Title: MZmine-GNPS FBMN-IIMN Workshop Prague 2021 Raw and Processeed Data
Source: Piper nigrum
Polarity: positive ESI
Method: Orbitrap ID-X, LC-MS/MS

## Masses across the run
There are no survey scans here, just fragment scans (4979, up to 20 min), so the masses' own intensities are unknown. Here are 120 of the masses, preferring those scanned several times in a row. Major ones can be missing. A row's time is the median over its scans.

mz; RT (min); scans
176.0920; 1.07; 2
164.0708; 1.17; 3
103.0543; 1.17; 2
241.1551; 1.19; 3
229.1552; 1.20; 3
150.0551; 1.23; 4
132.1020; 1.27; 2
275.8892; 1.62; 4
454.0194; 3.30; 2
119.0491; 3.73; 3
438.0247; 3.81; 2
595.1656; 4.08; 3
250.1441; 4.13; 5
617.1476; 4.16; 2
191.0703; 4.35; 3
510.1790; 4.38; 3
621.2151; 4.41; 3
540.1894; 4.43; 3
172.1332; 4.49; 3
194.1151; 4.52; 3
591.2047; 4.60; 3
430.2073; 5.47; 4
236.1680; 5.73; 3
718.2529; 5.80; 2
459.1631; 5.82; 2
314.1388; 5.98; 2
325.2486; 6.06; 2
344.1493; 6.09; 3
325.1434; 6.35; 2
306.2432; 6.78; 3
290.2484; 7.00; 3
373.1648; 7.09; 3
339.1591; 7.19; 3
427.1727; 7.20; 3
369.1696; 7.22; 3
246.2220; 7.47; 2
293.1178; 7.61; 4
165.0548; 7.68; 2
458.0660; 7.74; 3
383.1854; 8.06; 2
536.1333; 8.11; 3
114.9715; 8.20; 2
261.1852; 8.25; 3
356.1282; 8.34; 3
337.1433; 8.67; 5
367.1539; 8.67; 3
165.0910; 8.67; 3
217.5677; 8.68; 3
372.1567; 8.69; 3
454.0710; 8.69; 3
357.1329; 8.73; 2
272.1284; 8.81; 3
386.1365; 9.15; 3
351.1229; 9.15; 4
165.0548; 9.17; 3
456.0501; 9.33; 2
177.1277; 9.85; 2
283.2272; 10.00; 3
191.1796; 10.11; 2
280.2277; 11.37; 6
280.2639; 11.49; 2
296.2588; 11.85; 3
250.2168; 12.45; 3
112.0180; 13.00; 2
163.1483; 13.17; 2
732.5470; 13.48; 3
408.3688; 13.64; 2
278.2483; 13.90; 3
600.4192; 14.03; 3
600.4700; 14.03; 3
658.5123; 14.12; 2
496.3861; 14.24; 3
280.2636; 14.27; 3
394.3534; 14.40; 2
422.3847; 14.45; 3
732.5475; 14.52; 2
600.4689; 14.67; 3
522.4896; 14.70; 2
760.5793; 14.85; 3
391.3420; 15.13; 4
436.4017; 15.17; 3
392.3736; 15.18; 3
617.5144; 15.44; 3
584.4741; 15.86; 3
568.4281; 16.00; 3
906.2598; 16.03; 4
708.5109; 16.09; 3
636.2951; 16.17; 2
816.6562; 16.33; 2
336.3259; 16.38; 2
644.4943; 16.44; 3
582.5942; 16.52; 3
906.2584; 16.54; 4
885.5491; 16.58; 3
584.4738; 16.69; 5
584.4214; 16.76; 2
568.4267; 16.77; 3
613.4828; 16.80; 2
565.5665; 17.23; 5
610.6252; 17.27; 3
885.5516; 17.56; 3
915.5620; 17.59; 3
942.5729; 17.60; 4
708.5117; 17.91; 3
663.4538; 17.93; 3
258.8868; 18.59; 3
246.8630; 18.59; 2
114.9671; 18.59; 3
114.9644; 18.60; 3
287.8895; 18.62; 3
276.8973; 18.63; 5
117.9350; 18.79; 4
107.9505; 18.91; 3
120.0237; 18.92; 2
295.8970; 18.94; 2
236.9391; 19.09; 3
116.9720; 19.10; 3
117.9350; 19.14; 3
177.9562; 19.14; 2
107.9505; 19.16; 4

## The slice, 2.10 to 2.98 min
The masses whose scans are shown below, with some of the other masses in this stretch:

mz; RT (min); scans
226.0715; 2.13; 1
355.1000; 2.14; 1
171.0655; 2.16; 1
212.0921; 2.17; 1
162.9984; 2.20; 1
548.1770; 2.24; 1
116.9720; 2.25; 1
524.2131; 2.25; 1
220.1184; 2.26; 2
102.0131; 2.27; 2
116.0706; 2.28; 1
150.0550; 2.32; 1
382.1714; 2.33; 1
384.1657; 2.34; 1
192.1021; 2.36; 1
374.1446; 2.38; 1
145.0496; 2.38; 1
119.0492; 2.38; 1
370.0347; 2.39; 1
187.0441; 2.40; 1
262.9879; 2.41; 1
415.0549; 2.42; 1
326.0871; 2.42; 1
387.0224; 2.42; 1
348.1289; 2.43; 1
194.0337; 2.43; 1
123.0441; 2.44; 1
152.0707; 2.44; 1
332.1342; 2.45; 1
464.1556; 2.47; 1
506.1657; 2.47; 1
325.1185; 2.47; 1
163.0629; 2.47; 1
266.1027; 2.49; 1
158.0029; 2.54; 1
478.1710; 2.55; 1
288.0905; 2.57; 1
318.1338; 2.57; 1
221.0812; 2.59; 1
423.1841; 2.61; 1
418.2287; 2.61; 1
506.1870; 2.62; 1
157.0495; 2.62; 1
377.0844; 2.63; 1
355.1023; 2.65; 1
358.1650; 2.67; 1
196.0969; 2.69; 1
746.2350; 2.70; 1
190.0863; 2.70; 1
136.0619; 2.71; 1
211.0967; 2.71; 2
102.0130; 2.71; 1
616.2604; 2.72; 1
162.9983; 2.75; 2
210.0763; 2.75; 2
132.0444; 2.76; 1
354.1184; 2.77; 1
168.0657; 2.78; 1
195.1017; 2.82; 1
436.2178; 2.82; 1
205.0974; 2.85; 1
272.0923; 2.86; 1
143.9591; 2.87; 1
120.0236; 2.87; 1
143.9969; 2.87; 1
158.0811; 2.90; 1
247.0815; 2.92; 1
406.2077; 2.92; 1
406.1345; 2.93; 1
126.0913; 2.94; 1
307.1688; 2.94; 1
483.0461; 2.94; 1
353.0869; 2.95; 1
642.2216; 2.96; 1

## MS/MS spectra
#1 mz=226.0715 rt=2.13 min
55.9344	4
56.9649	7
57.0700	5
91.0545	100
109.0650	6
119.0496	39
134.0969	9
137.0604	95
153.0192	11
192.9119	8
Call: Small ions: 109.0650 C7H9O+, 91.0545 C7H7+, 57.0700 C4H9+. Often a marker: 91.0545 (benzyl or tropylium); isomers are possible. No formula scored well. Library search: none.

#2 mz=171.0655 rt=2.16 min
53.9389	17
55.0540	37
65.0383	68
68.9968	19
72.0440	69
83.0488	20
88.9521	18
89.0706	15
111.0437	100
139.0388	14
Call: Ion C8H11O4+, likely [M+H]+ of C8H10O4; structure open. (p = 0.99).
Fragment ions: 139.0388 C7H7O3+ | 111.0437 C6H7O2+ | 83.0488 C5H7O+ | 68.9968 C3HO2+ | 65.0383 C5H5+ | 55.0540 C4H7+

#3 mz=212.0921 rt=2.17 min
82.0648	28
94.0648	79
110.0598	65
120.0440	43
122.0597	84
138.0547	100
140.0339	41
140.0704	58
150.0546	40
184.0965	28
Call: Composition C10H14NO4+; not identified further. (p = 1.00).
Fragment ions: 184.0965 C9H14NO3+ | 150.0546 C8H8NO2+ | 140.0704 C7H10NO2+ | 140.0339 C6H6NO3+ | 138.0547 C7H8NO2+ | 122.0597 C7H8NO+ | 120.0440 C7H6NO+ | 110.0598 C6H8NO+ | 94.0648 C6H8N+ | 82.0648 C5H8N+

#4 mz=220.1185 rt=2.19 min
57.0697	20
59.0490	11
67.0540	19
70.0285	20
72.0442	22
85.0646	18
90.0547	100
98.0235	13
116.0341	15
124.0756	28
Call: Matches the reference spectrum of pantothenic acid. Formula C9H17NO5, ion [M+H]+, structure CC(C)(CO)C(O)C(=O)NCCC(=O)O.
Fragment ions: 124.0756 C7H10NO+ | 116.0341 C4H6NO3+ (*C(=O)NCCC(=O)O) | 98.0235 C4H4NO2+ | 90.0547 C3H8NO2+ | 85.0646 C5H9O+ | 72.0442 C3H6NO+ | 70.0285 C3H4NO+ | 67.0540 C5H7+ | 59.0490 C3H7O+ | 57.0697 C4H9+

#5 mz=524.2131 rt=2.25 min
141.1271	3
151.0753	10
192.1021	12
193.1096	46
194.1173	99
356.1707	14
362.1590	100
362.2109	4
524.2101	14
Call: Tentative composition C25H34NO11+. (p = 0.87).
Fragment ions: 524.2101 precursor | 362.1590 C19H24NO6+ | 356.1707 C17H26NO7+ | 194.1173 C11H16NO2+ | 193.1096 C11H15NO2+• | 192.1021 C11H14NO2+ | 151.0753 C9H11O2+

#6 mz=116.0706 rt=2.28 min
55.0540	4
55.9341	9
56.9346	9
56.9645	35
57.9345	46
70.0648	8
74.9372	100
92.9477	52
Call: Composition C5H10NO2+; not identified further. Much of the strong signal is not assigned to this ion.

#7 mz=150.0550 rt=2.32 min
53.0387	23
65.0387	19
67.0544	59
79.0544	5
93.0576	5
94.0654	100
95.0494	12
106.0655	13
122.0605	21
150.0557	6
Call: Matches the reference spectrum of Pyridoxal. Formula C8H9NO3, ion [M+H-H2O]+, structure C(=O)c1c(CO)cnc(C)c1O.
Fragment ions: 150.0557 precursor | 122.0605 C7H8NO+ | 106.0655 C7H8N+ | 95.0494 C6H7O+ | 94.0654 C6H8N+ | 79.0544 C6H7+ | 67.0544 C5H7+ | 65.0387 C5H5+ | 53.0387 C4H5+

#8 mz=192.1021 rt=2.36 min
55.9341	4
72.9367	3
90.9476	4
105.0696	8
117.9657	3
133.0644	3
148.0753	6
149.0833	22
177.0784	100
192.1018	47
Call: Composition C11H14NO2+; not identified further. (p = 0.99).
Fragment ions: 192.1018 precursor | 177.0784 C10H11NO2+• | 149.0833 C9H11NO+• | 148.0753 C9H10NO+ | 105.0696 C8H9+

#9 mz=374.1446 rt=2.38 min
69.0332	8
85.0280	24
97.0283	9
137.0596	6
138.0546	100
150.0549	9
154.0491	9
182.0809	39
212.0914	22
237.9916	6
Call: Composition C16H24NO9+; not identified further. (p = 0.96).
Fragment ions: 212.0914 C10H14NO4+ | 182.0809 C9H12NO3+ | 154.0491 C7H8NO3+ | 150.0549 C8H8NO2+ | 138.0546 C7H8NO2+ | 137.0596 C8H9O2+ | 97.0283 C5H5O2+ | 85.0280 C4H5O2+ | 69.0332 C4H5O+

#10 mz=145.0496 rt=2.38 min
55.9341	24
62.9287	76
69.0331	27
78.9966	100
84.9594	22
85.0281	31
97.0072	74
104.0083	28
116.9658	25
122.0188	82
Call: Tentative composition C6H9O4+. Much of the strong signal is not assigned to this ion.

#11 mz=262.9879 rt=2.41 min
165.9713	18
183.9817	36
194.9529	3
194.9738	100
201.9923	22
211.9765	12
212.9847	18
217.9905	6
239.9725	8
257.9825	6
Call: Likely inorganic or metal-containing ion. (p = 0.80)

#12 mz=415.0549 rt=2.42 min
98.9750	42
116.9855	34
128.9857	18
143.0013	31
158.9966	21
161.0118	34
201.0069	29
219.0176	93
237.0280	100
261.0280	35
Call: Likely metal adduct ion. (p = 0.66)

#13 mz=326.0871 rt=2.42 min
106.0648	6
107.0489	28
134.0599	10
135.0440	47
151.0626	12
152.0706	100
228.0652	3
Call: Tentative composition C14H16NO8+. (p = 0.79).
Fragment ions: 152.0706 C8H10NO2+ | 151.0626 C8H9NO2+• | 135.0440 C8H7O2+ | 134.0599 C8H8NO+ | 107.0489 C7H7O+ | 106.0648 C7H8N+

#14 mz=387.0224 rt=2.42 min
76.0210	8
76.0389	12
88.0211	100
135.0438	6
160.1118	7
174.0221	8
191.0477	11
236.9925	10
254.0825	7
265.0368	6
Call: Small ions: 160.1118 C11H14N+, 76.0389 C2H6NO2+. No formula scored well. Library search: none.

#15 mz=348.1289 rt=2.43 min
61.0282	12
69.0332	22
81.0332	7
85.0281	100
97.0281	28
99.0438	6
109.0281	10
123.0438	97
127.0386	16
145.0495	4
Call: Ion C14H22NO9+, likely [M+NH4]+ of C14H18O9; structure open. (p = 0.99).
Candidates for C14H18O9 [M+NH4]+, with the chance of each: O=C(O)Cc1ccc(O)c(OC2OC(CO)C(O)C(O)C2O)c1, p=0.17 | O=C(O)Cc1ccc(O)cc1OC1OC(CO)C(O)C(O)C1O, p=0.15 | Phenylacetic acid + 2O, O-Hex, O=C(O)Cc1cc(O)ccc1OC1OC(CO)C(O)C(O)C1O, p=0.05 | O=C(O)Cc1ccc(OC2OC(CO)C(O)C(O)C2O)c(O)c1 (in silico), p=0.05 | not listed, p=0.58
Fragment ions: 145.0495 C6H9O4+ | 127.0386 C6H7O3+ | 123.0438 C7H7O2+ | 109.0281 C6H5O2+ | 99.0438 C5H7O2+ | 97.0281 C5H5O2+ | 85.0281 C4H5O2+ | 81.0332 C5H5O+ | 69.0332 C4H5O+ | 61.0282 C2H5O2+

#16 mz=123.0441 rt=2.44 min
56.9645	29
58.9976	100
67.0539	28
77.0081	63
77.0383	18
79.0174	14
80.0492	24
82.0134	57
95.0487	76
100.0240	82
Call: Ion C7H7O2+, likely [M+H]+ of C7H6O2; structure open. Much of the strong signal is not assigned to this ion.

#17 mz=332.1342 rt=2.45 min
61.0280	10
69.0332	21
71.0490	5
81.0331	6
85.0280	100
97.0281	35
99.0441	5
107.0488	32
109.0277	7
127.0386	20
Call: Ion C14H22NO8+, likely [M+NH4]+ of C14H18O8; structure open. (p = 0.97). Class: Organooxygen compounds.
Candidates for C14H18O8 [M+NH4]+, with the chance of each: O=C(O)Cc1ccc(OC2OC(CO)C(O)C(O)C2O)cc1, p=0.14 | 2-Hydroxyphenylacetic acid O-b-glucoside, O=C(O)Cc1ccccc1OC1OC(CO)C(O)C(O)C1O, p=0.03 | not listed, p=0.83
Fragment ions: 127.0386 C6H7O3+ | 109.0277 C6H5O2+ | 107.0488 C7H7O+ | 99.0441 C5H7O2+ | 97.0281 C5H5O2+ | 85.0280 C4H5O2+ | 81.0331 C5H5O+ | 71.0490 C4H7O+ | 69.0332 C4H5O+ | 61.0280 C2H5O2+

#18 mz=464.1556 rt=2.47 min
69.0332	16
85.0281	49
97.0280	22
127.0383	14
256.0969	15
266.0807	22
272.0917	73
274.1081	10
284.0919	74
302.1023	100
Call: Composition C22H26NO10+; not identified further. (p = 1.00).
Fragment ions: 302.1023 C16H16NO5+ | 284.0919 C16H14NO4+ | 272.0917 C15H14NO4+ | 266.0807 C16H12NO3+ | 256.0969 C15H14NO3+ | 127.0383 C6H7O3+ | 97.0280 C5H5O2+ | 85.0281 C4H5O2+ | 69.0332 C4H5O+

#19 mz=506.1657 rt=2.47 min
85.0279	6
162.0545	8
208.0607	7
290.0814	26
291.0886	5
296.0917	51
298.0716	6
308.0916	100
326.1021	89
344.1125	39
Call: Ion C24H28NO11+, likely [M+H]+ of C24H27NO11; structure open. (p = 0.92).
Fragment ions: 344.1125 C18H18NO6+ | 326.1021 C18H16NO5+ | 308.0916 C18H14NO4+ | 296.0917 C17H14NO4+ | 208.0607 C10H10NO4+ | 162.0545 C9H8NO2+ | 85.0279 C4H5O2+

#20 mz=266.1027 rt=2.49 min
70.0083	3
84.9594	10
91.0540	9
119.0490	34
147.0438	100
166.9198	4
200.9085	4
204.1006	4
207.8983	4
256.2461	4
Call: Composition C13H16NO5+; not identified further. (p = 0.99).
Fragment ions: 204.1006 C12H14NO2+ | 147.0438 C9H7O2+ | 119.0490 C8H7O+ | 91.0540 C7H7+

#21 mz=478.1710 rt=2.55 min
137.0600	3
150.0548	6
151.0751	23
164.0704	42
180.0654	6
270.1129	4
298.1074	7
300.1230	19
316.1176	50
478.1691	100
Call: Tentative composition C23H28NO10+. (p = 0.66).
Fragment ions: 478.1691 precursor | 316.1176 C17H18NO5+ | 300.1230 C17H18NO4+ | 298.1074 C17H16NO4+ | 180.0654 C9H10NO3+ | 164.0704 C9H10NO2+ | 151.0751 C9H11O2+ | 150.0548 C8H8NO2+ | 137.0600 C8H9O2+

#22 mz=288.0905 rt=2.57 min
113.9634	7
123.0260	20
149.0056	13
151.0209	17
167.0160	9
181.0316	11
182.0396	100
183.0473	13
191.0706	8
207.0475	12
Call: Composition C12H18NO5S+; not identified further. (p = 0.91). Class: Phenols.
Fragment ions: 207.0475 C11H11O2S+ | 191.0706 C11H11O3+ | 183.0473 C9H11O2S+ | 182.0396 C9H10O2S+• | 181.0316 C9H9O2S+ | 167.0160 C8H7O2S+ | 151.0209 C8H7OS+ | 149.0056 C8H5OS+ | 123.0260 C7H7S+ | 113.9634 C3NO2S+

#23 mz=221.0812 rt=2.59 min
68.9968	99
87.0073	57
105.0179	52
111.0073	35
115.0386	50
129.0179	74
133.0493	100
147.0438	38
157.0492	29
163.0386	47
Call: Composition C12H13O4+; not identified further. Possibly formed in the source. (p = 1.00).
Fragment ions: 163.0386 C9H7O3+ | 157.0492 C7H9O4+ | 147.0438 C9H7O2+ | 133.0493 C5H9O4+ | 129.0179 C5H5O4+ | 115.0386 C5H7O3+ | 111.0073 C5H3O3+ | 105.0179 C3H5O4+ | 87.0073 C3H3O3+ | 68.9968 C3HO2+

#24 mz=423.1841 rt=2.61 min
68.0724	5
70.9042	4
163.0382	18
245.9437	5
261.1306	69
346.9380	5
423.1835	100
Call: Ion C16H32NaO11+, likely [M+Na]+ of C16H32O11; structure open. (p = 0.93). Class: Organooxygen compounds. Another ion of the same compound would help confirm this.
Fragment ions: 423.1835 precursor | 261.1306 C10H22NaO6+ | 163.0382 C9H7O3+

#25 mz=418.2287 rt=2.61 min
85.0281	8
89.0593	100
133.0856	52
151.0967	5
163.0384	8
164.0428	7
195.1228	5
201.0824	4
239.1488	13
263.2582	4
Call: Elutes with scan 24, and the two masses fit one molecule, C16H32O11, as [M+Na]+ there and [M+NH4]+ here. The ion is then C16H36NO11+.
Candidates for C16H32O11 [M+NH4]+, with the chance of each: OCCOCCOCCOCCOCCOC1OC(CO)C(O)C(O)C1O (in silico), p=0.20 | not listed, p=0.80
Fragment ions: 239.1488 C10H23O6+ | 195.1228 C8H19O5+ | 163.0384 C9H7O3+ | 151.0967 C6H15O4+ | 133.0856 C6H13O3+ | 89.0593 C4H9O2+ | 85.0281 C4H5O2+

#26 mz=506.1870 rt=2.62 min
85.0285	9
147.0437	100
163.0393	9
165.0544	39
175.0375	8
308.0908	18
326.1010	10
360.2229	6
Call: Ion C21H32NO13+, likely [M+NH4]+ of C21H28O13; structure open. (p = 0.95). Class: Cinnamic acids and derivatives.
Candidates for C21H28O13 [M+NH4]+, with the chance of each: O=C(C=Cc1ccc(OC2OC(CO)C(O)C(O)C2O)cc1)OC1OC(CO)C(O)C(O)C1O (in silico), p=0.20 | not listed, p=0.80
Fragment ions: 326.1010 C18H16NO5+ | 175.0375 C10H7O3+ | 165.0544 C9H9O3+ | 163.0393 C9H7O3+ | 147.0437 C9H7O2+ | 85.0285 C4H5O2+

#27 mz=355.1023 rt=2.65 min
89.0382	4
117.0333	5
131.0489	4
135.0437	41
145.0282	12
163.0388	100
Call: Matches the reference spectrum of Chlorogenic Acid. Formula C16H18O9, ion [M+H]+, structure O=C(C=Cc1ccc(O)c(O)c1)OC1CC(O)(C(=O)O)CC(O)C1O. The spectrum does not separate it from Cryptochlorogenic acid (O=C(C=Cc1ccc(O)c(O)c1)OC1C(O)CC(O)(C(=O)O)CC1O).
Fragment ions: 163.0388 C9H7O3+ | 145.0282 C9H5O2+ | 135.0437 C8H7O2+ | 117.0333 C8H5O+ | 89.0382 C7H5+

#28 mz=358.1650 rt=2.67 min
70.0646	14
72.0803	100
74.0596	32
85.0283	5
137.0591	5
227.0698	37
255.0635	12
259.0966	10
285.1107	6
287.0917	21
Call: Tentative composition C20H24NO5+. (p = 0.76).
Fragment ions: 285.1107 C17H17O4+ | 259.0966 C15H15O4+ | 255.0635 C15H11O4+ | 227.0698 C14H11O3+ | 137.0591 C8H9O2+ | 85.0283 C4H5O2+ | 74.0596 C3H8NO+ | 72.0803 C4H10N+ | 70.0646 C4H8N+

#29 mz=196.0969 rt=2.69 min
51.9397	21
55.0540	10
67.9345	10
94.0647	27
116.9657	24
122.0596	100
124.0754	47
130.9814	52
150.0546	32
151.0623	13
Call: Composition C10H14NO3+; not identified further. (p = 0.99).
Candidates for C10H13NO3 [M+H]+, with the chance of each: 1-ethoxy-6-methyl-1,3-dihydrofuro[3,4-c]pyridin-7-ol, CCOC1OCc2cnc(C)c(O)c21, p=0.10 | not listed, p=0.90
Fragment ions: 151.0623 C8H9NO2+• | 150.0546 C8H8NO2+ | 124.0754 C7H10NO+ | 122.0596 C7H8NO+ | 94.0647 C6H8N+ | 55.0540 C4H7+

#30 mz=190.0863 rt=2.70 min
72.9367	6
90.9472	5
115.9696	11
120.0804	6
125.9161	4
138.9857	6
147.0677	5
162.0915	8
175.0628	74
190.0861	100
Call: Ion C11H12NO2+, likely [M+H]+ of C11H11NO2; structure open. (p = 0.89).
Fragment ions: 190.0861 precursor | 175.0628 C10H9NO2+• | 162.0915 C10H12NO+ | 120.0804 C8H10N+

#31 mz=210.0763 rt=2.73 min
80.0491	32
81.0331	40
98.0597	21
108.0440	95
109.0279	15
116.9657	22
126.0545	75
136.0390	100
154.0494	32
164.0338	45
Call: Composition C10H12NO4+; not identified further. (p = 1.00).
Fragment ions: 164.0338 C8H6NO3+ | 154.0494 C7H8NO3+ | 136.0390 C7H6NO2+ | 126.0545 C6H8NO2+ | 109.0279 C6H5O2+ | 108.0440 C6H6NO+ | 98.0597 C5H8NO+ | 81.0331 C5H5O+ | 80.0491 C5H6N+

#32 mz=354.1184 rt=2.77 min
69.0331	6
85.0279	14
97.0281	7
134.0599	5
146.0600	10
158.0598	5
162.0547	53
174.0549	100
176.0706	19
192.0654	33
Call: Composition C16H20NO8+; not identified further. (p = 1.00).
Fragment ions: 192.0654 C10H10NO3+ | 176.0706 C10H10NO2+ | 174.0549 C10H8NO2+ | 162.0547 C9H8NO2+ | 158.0598 C10H8NO+ | 146.0600 C9H8NO+ | 134.0599 C8H8NO+ | 97.0281 C5H5O2+ | 85.0279 C4H5O2+ | 69.0331 C4H5O+

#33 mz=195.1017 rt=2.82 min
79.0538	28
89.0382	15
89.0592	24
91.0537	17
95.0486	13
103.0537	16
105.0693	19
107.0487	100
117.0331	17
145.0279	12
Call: Ion C11H15O3+, likely [M+H]+ of C11H14O3; structure open. (p = 0.95).
Fragment ions: 117.0331 C8H5O+ | 107.0487 C7H7O+ | 105.0693 C8H9+ | 103.0537 C8H7+ | 95.0486 C6H7O+ | 91.0537 C7H7+ | 89.0382 C7H5+ | 79.0538 C6H7+

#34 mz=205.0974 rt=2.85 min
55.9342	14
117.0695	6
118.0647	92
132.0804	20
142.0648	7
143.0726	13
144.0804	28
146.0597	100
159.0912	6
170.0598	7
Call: [M+H]+ of Tryptophan (C11H12N2O2); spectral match. NC(Cc1c[nH]c2ccccc12)C(=O)O.
Fragment ions: 170.0598 C11H8NO+ | 159.0912 C10H11N2+ tryptophan immonium | 146.0597 C9H8NO+ | 144.0804 C10H10N+ | 143.0726 C10H9N+• | 142.0648 C10H8N+ | 132.0804 C9H10N+ (*Cc1c[nH]c2ccccc12) | 118.0647 C8H8N+ (*c1c[nH]c2ccccc12) | 117.0695 C9H9+

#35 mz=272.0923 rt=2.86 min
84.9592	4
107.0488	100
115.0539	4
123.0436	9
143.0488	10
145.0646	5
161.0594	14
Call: Composition C15H14NO4+; not identified further. (p = 1.00).
Fragment ions: 161.0594 C10H9O2+ | 145.0646 C10H9O+ | 143.0488 C10H7O+ | 123.0436 C7H7O2+ | 115.0539 C9H7+ | 107.0488 C7H7O+

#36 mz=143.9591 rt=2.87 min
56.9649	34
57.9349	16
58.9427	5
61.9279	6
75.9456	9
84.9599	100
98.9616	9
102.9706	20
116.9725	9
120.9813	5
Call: Likely inorganic or metal-containing ion. (p = 0.80)

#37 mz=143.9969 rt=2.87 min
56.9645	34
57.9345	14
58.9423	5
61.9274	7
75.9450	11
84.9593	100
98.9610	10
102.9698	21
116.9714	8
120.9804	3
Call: Likely inorganic or metal-containing ion. (p = 0.80)

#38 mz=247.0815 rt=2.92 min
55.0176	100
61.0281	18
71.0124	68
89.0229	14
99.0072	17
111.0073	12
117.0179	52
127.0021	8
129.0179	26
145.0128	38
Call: Ion C10H15O7+, likely [M+H]+ of C10H14O7; structure open. (p = 0.97).
Candidates for C10H14O7 [M+H]+, with the chance of each: diethyl (2S,3R)-3-hydroxy-5-oxooxolane-2,3-dicarboxylate, CCOC(=O)C1OC(=O)CC1(O)C(=O)OCC, p=0.17 | diethyl 5-oxo-1,4-dioxane-2,3-dicarboxylate, CCOC(=O)C1OCC(=O)OC1C(=O)OCC, p=0.17 | CCOC(=O)C1CC(O)(C(=O)OCC)C(=O)O1 (in silico), p=0.07 | not listed, p=0.59
Fragment ions: 145.0128 C5H5O5+ | 129.0179 C5H5O4+ | 127.0021 C5H3O4+ | 117.0179 C4H5O4+ | 111.0073 C5H3O3+ | 99.0072 C4H3O3+ | 89.0229 C3H5O3+ | 71.0124 C3H3O2+ | 61.0281 C2H5O2+ | 55.0176 C3H3O+

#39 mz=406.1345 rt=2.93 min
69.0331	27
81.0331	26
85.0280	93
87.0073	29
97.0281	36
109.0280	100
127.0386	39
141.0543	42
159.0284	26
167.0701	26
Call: Ion C16H24NO11+, likely [M+NH4]+ of C16H20O11; structure open. (p = 0.96). Class: Organooxygen compounds.
Candidates for C16H20O11 [M+NH4]+, with the chance of each: COc1cc(OC2OC(COC(=O)CC(=O)O)C(O)C(O)C2O)ccc1O (in silico), p=0.13 | not listed, p=0.87
Fragment ions: 167.0701 C9H11O3+ | 159.0284 C6H7O5+ | 141.0543 C7H9O3+ | 127.0386 C6H7O3+ | 109.0280 C6H5O2+ | 97.0281 C5H5O2+ | 87.0073 C3H3O3+ | 85.0280 C4H5O2+ | 81.0331 C5H5O+ | 69.0331 C4H5O+

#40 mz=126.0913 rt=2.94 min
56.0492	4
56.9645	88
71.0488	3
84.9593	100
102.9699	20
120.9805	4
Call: Tentative composition C7H12NO+. This spectrum alone may not be enough to confirm it. Much of the strong signal is not assigned to this ion.

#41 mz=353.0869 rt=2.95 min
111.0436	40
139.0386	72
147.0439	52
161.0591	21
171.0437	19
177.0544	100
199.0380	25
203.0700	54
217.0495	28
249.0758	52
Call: Ion C16H17O9+, likely [M+H]+ of C16H16O9; structure open. (p = 0.86).
Fragment ions: 249.0758 C13H13O5+ | 217.0495 C12H9O4+ | 203.0700 C12H11O3+ | 199.0380 C12H7O3+ | 177.0544 C10H9O3+ | 171.0437 C11H7O2+ | 161.0591 C10H9O2+ | 147.0439 C9H7O2+ | 139.0386 C7H7O3+ | 111.0436 C6H7O2+

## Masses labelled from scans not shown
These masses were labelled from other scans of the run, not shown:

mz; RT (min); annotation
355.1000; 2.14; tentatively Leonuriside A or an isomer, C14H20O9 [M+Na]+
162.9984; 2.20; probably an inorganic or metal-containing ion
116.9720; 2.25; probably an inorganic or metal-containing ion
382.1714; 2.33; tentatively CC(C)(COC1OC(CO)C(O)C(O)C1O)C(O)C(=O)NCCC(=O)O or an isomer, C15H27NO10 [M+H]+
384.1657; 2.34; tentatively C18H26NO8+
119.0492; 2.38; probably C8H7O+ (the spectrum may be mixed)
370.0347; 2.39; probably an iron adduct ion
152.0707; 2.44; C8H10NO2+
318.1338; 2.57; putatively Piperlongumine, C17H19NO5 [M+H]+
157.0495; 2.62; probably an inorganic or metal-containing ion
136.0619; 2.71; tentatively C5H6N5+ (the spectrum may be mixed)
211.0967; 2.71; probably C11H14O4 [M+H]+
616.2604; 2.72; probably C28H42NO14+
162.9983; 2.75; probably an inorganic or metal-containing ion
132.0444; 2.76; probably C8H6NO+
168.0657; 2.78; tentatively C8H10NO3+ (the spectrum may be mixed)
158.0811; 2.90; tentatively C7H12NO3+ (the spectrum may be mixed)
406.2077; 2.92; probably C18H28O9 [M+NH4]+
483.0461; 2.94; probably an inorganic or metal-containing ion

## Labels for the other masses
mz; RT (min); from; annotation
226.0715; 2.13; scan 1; not assigned
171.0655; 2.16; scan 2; probably C8H10O4 [M+H]+
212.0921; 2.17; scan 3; C10H14NO4+
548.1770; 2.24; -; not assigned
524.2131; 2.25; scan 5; tentatively C25H34NO11+
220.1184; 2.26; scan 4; putatively pantothenic acid, C9H17NO5 [M+H]+
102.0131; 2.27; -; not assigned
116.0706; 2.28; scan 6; probably C5H10NO2+ (the spectrum may be mixed)
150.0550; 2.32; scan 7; putatively Pyridoxal, C8H9NO3 [M+H-H2O]+
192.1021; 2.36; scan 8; C11H14NO2+
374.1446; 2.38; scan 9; C16H24NO9+
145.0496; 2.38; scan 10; tentatively C6H9O4+ (the spectrum may be mixed)
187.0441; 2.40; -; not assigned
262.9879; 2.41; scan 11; probably an inorganic or metal-containing ion
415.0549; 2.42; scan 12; probably a metal adduct ion
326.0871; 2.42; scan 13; tentatively C14H16NO8+
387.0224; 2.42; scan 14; not assigned
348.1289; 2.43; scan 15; probably C14H18O9 [M+NH4]+
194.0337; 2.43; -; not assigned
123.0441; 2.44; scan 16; probably C7H6O2 [M+H]+ (the spectrum may be mixed)
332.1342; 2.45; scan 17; probably C14H18O8 [M+NH4]+
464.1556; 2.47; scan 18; C22H26NO10+
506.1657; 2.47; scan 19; probably C24H27NO11 [M+H]+
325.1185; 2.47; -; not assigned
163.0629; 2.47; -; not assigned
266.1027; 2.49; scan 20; C13H16NO5+
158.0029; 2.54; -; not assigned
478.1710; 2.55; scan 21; tentatively C23H28NO10+
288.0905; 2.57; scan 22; C12H18NO5S+
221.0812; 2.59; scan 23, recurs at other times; C12H13O4+ (perhaps background, or a peak's tail)
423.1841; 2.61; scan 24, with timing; probably [M+Na]+ of the molecule that gives 418.2287 (C16H32O11)
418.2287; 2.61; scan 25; probably C16H32O11 [M+NH4]+
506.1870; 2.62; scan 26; probably C21H28O13 [M+NH4]+
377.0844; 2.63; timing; probably [M+Na]+ of the molecule that gives 355.1023 (putatively Chlorogenic Acid or an isomer)
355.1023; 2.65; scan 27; putatively Chlorogenic Acid or an isomer, C16H18O9 [M+H]+
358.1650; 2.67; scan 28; tentatively C20H24NO5+
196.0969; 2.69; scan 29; C10H14NO3+
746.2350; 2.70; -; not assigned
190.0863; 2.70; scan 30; probably C11H11NO2 [M+H]+
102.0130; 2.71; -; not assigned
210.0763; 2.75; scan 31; C10H12NO4+
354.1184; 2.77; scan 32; C16H20NO8+
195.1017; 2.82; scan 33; probably C11H14O3 [M+H]+
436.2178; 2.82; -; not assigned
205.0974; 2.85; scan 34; putatively Tryptophan, C11H12N2O2 [M+H]+
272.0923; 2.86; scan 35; C15H14NO4+
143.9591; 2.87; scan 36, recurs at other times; probably an inorganic or metal-containing ion (perhaps background, or a peak's tail)
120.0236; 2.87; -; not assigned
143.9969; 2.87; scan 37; probably an inorganic or metal-containing ion
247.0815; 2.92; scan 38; probably C10H14O7 [M+H]+
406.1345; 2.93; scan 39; probably C16H20O11 [M+NH4]+
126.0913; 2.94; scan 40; tentatively C7H12NO+ (the spectrum may be mixed)
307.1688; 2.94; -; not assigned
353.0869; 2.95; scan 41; probably C16H16O9 [M+H]+
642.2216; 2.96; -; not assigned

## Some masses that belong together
- At 2.61 min, 2 masses probably come from one molecule, C16H32O11: 418.2287 [M+NH4]+ and 423.1841 [M+Na]+.
- At 2.65 min, 2 masses probably come from one molecule, putatively Chlorogenic Acid or an isomer (C16H18O9): 355.1023 [M+H]+ and 377.0844 [M+Na]+.